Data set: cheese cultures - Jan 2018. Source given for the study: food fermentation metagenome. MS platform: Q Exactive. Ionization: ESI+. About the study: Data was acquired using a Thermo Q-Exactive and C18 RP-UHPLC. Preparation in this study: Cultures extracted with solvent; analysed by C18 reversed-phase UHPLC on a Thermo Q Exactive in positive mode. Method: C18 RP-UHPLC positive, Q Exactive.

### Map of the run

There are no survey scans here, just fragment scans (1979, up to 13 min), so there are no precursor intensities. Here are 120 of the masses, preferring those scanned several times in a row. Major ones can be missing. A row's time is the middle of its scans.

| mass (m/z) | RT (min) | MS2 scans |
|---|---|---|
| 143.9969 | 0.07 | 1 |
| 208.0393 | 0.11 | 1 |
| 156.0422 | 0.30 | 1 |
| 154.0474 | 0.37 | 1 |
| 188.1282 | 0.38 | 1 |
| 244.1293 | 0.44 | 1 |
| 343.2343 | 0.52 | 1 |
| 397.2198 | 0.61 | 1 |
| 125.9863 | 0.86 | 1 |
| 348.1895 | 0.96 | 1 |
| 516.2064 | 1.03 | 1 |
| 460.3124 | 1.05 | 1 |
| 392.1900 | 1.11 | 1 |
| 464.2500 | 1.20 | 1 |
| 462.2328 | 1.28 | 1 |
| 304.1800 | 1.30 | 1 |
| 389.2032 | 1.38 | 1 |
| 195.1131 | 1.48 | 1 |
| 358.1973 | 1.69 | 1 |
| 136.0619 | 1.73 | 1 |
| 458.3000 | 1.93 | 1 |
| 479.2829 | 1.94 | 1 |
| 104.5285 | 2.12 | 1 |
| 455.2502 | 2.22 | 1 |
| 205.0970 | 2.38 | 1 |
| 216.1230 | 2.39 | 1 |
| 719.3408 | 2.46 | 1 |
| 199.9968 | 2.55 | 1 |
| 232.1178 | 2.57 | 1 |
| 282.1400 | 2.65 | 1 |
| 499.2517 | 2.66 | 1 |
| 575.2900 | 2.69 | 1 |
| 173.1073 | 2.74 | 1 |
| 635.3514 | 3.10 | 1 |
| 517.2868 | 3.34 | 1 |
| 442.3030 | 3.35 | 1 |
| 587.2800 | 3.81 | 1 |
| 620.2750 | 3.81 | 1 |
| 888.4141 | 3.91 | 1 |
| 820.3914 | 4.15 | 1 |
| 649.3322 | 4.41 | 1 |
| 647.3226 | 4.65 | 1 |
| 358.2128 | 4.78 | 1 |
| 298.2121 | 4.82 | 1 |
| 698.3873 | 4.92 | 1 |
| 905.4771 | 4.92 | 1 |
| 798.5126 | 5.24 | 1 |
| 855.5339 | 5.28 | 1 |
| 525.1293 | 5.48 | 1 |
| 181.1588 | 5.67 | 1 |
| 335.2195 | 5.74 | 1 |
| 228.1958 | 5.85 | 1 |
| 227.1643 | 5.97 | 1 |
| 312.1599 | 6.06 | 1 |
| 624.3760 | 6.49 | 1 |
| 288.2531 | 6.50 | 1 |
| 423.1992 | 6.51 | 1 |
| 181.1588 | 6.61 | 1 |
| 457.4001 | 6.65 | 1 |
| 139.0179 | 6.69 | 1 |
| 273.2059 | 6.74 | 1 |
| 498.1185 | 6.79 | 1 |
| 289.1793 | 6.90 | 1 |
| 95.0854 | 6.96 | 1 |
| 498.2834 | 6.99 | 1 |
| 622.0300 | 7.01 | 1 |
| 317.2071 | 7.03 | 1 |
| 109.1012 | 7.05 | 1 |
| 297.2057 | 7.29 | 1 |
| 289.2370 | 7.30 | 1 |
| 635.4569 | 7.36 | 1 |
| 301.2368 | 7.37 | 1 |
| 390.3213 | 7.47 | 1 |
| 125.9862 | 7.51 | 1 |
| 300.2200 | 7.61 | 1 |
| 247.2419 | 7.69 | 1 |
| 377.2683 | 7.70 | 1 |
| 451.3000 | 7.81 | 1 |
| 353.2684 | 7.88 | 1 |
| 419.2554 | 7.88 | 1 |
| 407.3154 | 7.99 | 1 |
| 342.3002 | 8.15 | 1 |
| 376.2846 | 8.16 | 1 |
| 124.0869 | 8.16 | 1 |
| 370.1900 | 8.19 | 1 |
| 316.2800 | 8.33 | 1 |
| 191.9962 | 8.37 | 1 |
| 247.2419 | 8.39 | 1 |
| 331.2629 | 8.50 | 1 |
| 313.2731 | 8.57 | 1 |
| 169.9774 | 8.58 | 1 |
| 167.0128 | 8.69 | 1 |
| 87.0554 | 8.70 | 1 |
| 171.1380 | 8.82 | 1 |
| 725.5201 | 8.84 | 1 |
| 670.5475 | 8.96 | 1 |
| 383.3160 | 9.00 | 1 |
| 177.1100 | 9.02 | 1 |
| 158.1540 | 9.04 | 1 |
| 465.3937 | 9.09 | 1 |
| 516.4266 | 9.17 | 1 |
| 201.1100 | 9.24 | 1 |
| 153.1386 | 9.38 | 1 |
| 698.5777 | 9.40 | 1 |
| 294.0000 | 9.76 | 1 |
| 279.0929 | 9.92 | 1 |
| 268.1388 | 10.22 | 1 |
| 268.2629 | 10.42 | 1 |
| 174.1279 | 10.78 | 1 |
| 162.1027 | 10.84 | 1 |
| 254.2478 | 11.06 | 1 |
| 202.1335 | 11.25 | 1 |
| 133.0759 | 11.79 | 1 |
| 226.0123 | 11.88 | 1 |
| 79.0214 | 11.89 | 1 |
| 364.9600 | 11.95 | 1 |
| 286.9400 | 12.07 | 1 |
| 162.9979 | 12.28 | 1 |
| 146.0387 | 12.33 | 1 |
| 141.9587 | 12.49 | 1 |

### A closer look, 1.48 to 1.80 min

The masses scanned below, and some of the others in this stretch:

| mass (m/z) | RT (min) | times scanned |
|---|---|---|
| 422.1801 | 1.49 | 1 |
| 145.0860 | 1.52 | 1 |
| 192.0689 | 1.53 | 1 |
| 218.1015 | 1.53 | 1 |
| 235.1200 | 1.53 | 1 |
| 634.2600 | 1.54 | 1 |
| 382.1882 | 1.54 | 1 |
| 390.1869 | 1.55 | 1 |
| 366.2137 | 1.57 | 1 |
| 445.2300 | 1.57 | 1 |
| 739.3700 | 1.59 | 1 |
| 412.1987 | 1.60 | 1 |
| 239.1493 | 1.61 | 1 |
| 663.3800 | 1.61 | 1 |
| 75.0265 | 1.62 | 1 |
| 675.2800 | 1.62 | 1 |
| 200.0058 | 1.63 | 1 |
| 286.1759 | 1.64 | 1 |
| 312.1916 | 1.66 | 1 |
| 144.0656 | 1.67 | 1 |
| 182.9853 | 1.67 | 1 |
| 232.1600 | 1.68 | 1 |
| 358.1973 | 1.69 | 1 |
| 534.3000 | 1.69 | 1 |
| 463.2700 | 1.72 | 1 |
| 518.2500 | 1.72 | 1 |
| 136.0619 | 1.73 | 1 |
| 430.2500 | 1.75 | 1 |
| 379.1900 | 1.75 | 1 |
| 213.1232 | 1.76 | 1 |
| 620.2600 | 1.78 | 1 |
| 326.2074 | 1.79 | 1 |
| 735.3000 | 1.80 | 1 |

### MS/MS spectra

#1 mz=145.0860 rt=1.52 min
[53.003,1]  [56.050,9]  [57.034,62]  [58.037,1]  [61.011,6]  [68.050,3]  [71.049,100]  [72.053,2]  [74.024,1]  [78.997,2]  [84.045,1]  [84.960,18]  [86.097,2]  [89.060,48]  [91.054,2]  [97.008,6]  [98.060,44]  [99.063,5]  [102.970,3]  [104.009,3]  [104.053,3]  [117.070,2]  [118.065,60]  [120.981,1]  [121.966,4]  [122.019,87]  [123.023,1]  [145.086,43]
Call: Ion formula C7H13O3+; adduct and structure open. Estimated probability 0.94.
Structure candidates for C7H14O4 [M+H-H2O]+, most likely first:
  1-butyrylglycerol, CCCC(=O)OCC(O)CO 0.46
  3,3-dihydroxypropyl butanoate, CCCC(=O)OCCC(O)O 0.04
  2,3-dihydroxypropyl 2-methylpropanoate, CC(C)C(=O)OCC(O)CO 0.03
  none of these 0.47

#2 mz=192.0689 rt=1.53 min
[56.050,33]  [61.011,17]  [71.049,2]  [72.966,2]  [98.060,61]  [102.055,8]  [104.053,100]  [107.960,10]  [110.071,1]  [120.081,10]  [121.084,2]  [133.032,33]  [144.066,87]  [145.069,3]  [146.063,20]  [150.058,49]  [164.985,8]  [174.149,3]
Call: N-acetyl-dl-methionine, C7H13NO3S, [M+H]+, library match (level 2). SMILES C(CC(N=C(C)O)C(=O)O)SC The isomer CCCC(=O)NC(CS)C(=O)O fits about as well. Compound class: Organic acids and derivatives / Carboxylic acids and derivatives.

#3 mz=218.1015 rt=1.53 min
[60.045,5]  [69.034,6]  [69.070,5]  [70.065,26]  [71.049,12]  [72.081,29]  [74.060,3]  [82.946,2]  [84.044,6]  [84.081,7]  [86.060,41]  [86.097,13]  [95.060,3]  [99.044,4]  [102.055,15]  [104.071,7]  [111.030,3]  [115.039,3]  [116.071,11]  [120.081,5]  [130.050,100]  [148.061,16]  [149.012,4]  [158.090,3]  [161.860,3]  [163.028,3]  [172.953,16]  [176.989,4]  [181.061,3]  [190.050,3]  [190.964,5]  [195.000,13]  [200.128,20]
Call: Neutral losses: C5H8O4 to 86.060. [M+H]+ of C9H15NO5; a weak lead is 2-(butanoylamino)pentanedioic acid, CCCC(=O)NC(CCC(=O)O)C(=O)O or something close to it. Estimated probability 0.59. Likely class: Carboxylic acids and derivatives.
Structure candidates for C9H15NO5 [M+H]+, most likely first:
  2-(butanoylamino)pentanedioic acid, CCCC(=O)NC(CCC(=O)O)C(=O)O 0.47
  none of these 0.53

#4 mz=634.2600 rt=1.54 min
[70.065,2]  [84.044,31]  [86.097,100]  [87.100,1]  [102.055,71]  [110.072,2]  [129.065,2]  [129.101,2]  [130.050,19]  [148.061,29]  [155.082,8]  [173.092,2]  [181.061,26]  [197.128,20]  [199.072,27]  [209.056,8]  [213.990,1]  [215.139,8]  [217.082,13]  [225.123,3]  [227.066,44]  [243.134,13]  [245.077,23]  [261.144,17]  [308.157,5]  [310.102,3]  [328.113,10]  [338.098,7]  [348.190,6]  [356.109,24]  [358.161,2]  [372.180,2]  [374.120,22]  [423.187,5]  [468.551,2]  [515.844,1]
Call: C25H40N5O14+; most likely C25H39N5O14 as [M+H]+. No structure assigned. Estimated probability 0.93.
Structure candidates for C25H39N5O14 [M+H]+, most likely first:
  CC(C)CC(NC(=O)C(CCC(=O)O)NC(=O)C(CC(=O)O)NC(=O)C(N)CCC(=O)O)C(=O)NC(CCC(=O)O)C(=O)O (in silico) 0.12
  CC(C)CC(NC(=O)C(CCC(=O)O)NC(=O)C(CCC(=O)O)NC(=O)C(CCC(=O)O)NC(=O)C(N)CC(=O)O)C(=O)O 0.04
  none of these 0.84

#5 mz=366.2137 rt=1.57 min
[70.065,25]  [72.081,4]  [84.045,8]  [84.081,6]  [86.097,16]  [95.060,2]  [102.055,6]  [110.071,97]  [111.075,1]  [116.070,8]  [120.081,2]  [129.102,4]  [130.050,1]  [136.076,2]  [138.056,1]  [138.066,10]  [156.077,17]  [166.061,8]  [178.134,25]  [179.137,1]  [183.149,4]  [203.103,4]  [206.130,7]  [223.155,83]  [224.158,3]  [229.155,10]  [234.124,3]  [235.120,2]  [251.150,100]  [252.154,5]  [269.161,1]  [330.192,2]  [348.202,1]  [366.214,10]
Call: C17H28N5O4+; most likely C17H27N5O4 as [M+H]+. No structure assigned. Estimated probability 0.99.
Structure candidates for C17H27N5O4 [M+H]+, most likely first:
  CCC(C)C(NC(=O)C(N)Cc1cnc[nH]1)C(=O)N1CCCC1C(=O)O 0.17
  CC(C)CC(NC(=O)C(N)Cc1cnc[nH]1)C(=O)N1CCCC1C(=O)O 0.16
  none of these 0.67

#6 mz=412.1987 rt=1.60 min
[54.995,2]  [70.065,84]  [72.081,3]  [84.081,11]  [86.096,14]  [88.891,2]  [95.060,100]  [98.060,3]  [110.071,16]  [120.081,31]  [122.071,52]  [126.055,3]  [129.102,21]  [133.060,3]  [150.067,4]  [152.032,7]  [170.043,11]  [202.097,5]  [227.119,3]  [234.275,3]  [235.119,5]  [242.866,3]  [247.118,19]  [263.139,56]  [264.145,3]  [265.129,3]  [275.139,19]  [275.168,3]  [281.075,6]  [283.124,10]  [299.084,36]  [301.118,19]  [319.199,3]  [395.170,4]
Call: Fragments with one fitting formula: 129.102 C6H13N2O+, 122.071 C6H8N3+, 120.081 C8H10N+, 95.060 C5H7N2+, 70.065 C4H8N+. Formula candidates: C21H26N5O4+, score 0.09.

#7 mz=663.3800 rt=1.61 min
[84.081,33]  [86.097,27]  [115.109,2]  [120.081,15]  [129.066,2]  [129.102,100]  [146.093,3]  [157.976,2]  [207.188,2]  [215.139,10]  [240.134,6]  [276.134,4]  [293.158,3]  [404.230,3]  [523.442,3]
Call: Fragments with one fitting formula: 129.102 C6H13N2O+, 120.081 C8H10N+, 86.097 C5H12N+, 84.081 C5H10N+.

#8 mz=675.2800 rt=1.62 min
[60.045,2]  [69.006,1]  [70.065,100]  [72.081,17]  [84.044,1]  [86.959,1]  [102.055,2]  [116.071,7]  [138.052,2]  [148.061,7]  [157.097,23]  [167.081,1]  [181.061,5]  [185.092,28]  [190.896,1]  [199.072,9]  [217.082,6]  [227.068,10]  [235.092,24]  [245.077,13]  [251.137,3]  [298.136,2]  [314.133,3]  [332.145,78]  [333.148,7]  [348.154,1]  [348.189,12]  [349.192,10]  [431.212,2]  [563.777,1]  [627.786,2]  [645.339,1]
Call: Ion formula C27H43N6O14+; adduct and structure open. Estimated probability 0.92.

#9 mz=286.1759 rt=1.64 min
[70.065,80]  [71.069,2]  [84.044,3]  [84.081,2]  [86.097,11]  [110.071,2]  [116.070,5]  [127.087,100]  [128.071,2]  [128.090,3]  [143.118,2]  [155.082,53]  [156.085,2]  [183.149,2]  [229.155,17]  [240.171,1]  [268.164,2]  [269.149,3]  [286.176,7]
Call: C13H24N3O4+; most likely C13H23N3O4 as [M+H]+. No structure assigned. Estimated probability 1.00. Likely class: Polypeptides.

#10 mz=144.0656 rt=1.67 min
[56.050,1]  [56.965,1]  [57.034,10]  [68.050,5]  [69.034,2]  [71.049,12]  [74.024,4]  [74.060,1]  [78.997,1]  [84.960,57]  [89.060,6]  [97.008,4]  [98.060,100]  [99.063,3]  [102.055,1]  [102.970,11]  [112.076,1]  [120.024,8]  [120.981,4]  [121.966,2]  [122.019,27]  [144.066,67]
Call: Ion formula C6H10NO3+; adduct and structure open. May be an in-source fragment. Estimated probability 0.95.

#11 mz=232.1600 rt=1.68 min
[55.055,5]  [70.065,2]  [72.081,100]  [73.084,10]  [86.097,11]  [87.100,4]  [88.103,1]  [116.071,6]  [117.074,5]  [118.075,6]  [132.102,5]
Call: Fragments with one fitting formula: 55.055 C4H7+.

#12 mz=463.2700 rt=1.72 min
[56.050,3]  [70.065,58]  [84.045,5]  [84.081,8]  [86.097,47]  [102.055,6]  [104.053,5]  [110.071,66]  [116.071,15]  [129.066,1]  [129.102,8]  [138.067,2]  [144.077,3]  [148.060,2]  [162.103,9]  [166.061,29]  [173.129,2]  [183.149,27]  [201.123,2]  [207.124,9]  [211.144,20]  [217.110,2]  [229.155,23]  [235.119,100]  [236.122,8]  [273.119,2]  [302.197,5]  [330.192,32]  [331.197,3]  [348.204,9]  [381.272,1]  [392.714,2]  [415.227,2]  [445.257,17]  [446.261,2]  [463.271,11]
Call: Fragments with one fitting formula: 162.103 C9H12N3+, 116.071 C5H10NO2+, 110.071 C5H8N3+, 86.097 C5H12N+, 70.065 C4H8N+. Formula candidates: C19H39N6O5S+, score 0.45.

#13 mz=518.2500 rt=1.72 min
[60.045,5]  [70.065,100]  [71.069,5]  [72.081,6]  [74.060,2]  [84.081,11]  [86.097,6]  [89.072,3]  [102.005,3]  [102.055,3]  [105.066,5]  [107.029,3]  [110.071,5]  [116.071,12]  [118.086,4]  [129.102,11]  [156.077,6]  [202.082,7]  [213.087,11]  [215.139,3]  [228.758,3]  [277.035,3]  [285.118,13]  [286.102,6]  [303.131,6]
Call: Fragments with one fitting formula: 129.102 C6H13N2O+, 116.071 C5H10NO2+, 84.081 C5H10N+, 72.081 C4H10N+, 70.065 C4H8N+.

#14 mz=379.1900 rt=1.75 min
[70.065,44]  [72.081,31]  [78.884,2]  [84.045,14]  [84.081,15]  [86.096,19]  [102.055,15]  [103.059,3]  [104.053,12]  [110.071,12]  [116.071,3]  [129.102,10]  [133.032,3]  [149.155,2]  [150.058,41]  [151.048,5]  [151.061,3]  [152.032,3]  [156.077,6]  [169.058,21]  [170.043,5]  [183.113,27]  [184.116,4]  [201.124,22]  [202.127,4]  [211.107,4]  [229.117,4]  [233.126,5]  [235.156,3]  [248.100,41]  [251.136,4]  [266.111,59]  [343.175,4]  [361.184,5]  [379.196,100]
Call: Fragments with one fitting formula: 102.055 C4H8NO2+, 86.096 C5H12N+, 84.081 C5H10N+, 72.081 C4H10N+, 70.065 C4H8N+.

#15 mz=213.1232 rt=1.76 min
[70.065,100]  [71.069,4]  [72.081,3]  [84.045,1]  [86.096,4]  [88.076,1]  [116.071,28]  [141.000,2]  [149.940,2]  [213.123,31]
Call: C10H17N2O3+; most likely C10H16N2O3 as [M+H]+. No structure assigned. Estimated probability 0.99.
Structure candidates for C10H16N2O3 [M+H]+, most likely first:
  Pro-Pro, O=C(O)C1CCCN1C(=O)C1CCCN1 0.36
  none of these 0.64

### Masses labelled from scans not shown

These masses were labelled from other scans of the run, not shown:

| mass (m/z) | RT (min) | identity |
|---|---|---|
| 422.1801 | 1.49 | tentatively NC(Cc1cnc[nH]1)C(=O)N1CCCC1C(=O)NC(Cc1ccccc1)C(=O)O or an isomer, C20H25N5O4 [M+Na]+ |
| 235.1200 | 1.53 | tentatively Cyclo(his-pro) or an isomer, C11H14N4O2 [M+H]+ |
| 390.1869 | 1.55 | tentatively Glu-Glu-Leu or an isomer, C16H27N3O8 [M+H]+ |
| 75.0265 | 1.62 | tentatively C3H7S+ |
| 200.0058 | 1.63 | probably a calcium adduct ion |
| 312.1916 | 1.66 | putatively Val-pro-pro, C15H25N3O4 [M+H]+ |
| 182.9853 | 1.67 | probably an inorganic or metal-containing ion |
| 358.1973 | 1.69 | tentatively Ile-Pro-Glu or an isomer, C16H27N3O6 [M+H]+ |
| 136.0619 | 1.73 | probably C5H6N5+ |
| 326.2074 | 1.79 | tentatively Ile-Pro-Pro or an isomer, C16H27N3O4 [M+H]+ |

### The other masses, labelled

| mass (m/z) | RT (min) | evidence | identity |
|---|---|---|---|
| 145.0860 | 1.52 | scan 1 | C7H13O3+ |
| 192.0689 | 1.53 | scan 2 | putatively N-acetyl-dl-methionine or an isomer, C7H13NO3S [M+H]+ |
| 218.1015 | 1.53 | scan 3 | tentatively 2-(butanoylamino)pentanedioic acid or an isomer, C9H15NO5 [M+H]+ |
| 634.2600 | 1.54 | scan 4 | probably C25H39N5O14 [M+H]+ |
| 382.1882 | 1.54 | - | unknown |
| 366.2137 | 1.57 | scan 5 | probably C17H27N5O4 [M+H]+ |
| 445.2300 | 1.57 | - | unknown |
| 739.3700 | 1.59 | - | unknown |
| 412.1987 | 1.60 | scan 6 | unknown |
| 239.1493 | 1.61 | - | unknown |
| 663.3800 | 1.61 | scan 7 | unknown |
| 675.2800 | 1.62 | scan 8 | C27H43N6O14+ |
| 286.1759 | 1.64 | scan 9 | probably C13H23N3O4 [M+H]+ |
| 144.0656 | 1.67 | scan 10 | probably C6H10NO3+ |
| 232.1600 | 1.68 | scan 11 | unknown |
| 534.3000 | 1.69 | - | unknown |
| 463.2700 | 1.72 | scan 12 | unknown |
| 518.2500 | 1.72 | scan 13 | unknown |
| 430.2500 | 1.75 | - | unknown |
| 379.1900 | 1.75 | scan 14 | unknown |
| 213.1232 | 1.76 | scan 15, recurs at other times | probably C10H16N2O3 [M+H]+ (perhaps background, or a peak's tail) |
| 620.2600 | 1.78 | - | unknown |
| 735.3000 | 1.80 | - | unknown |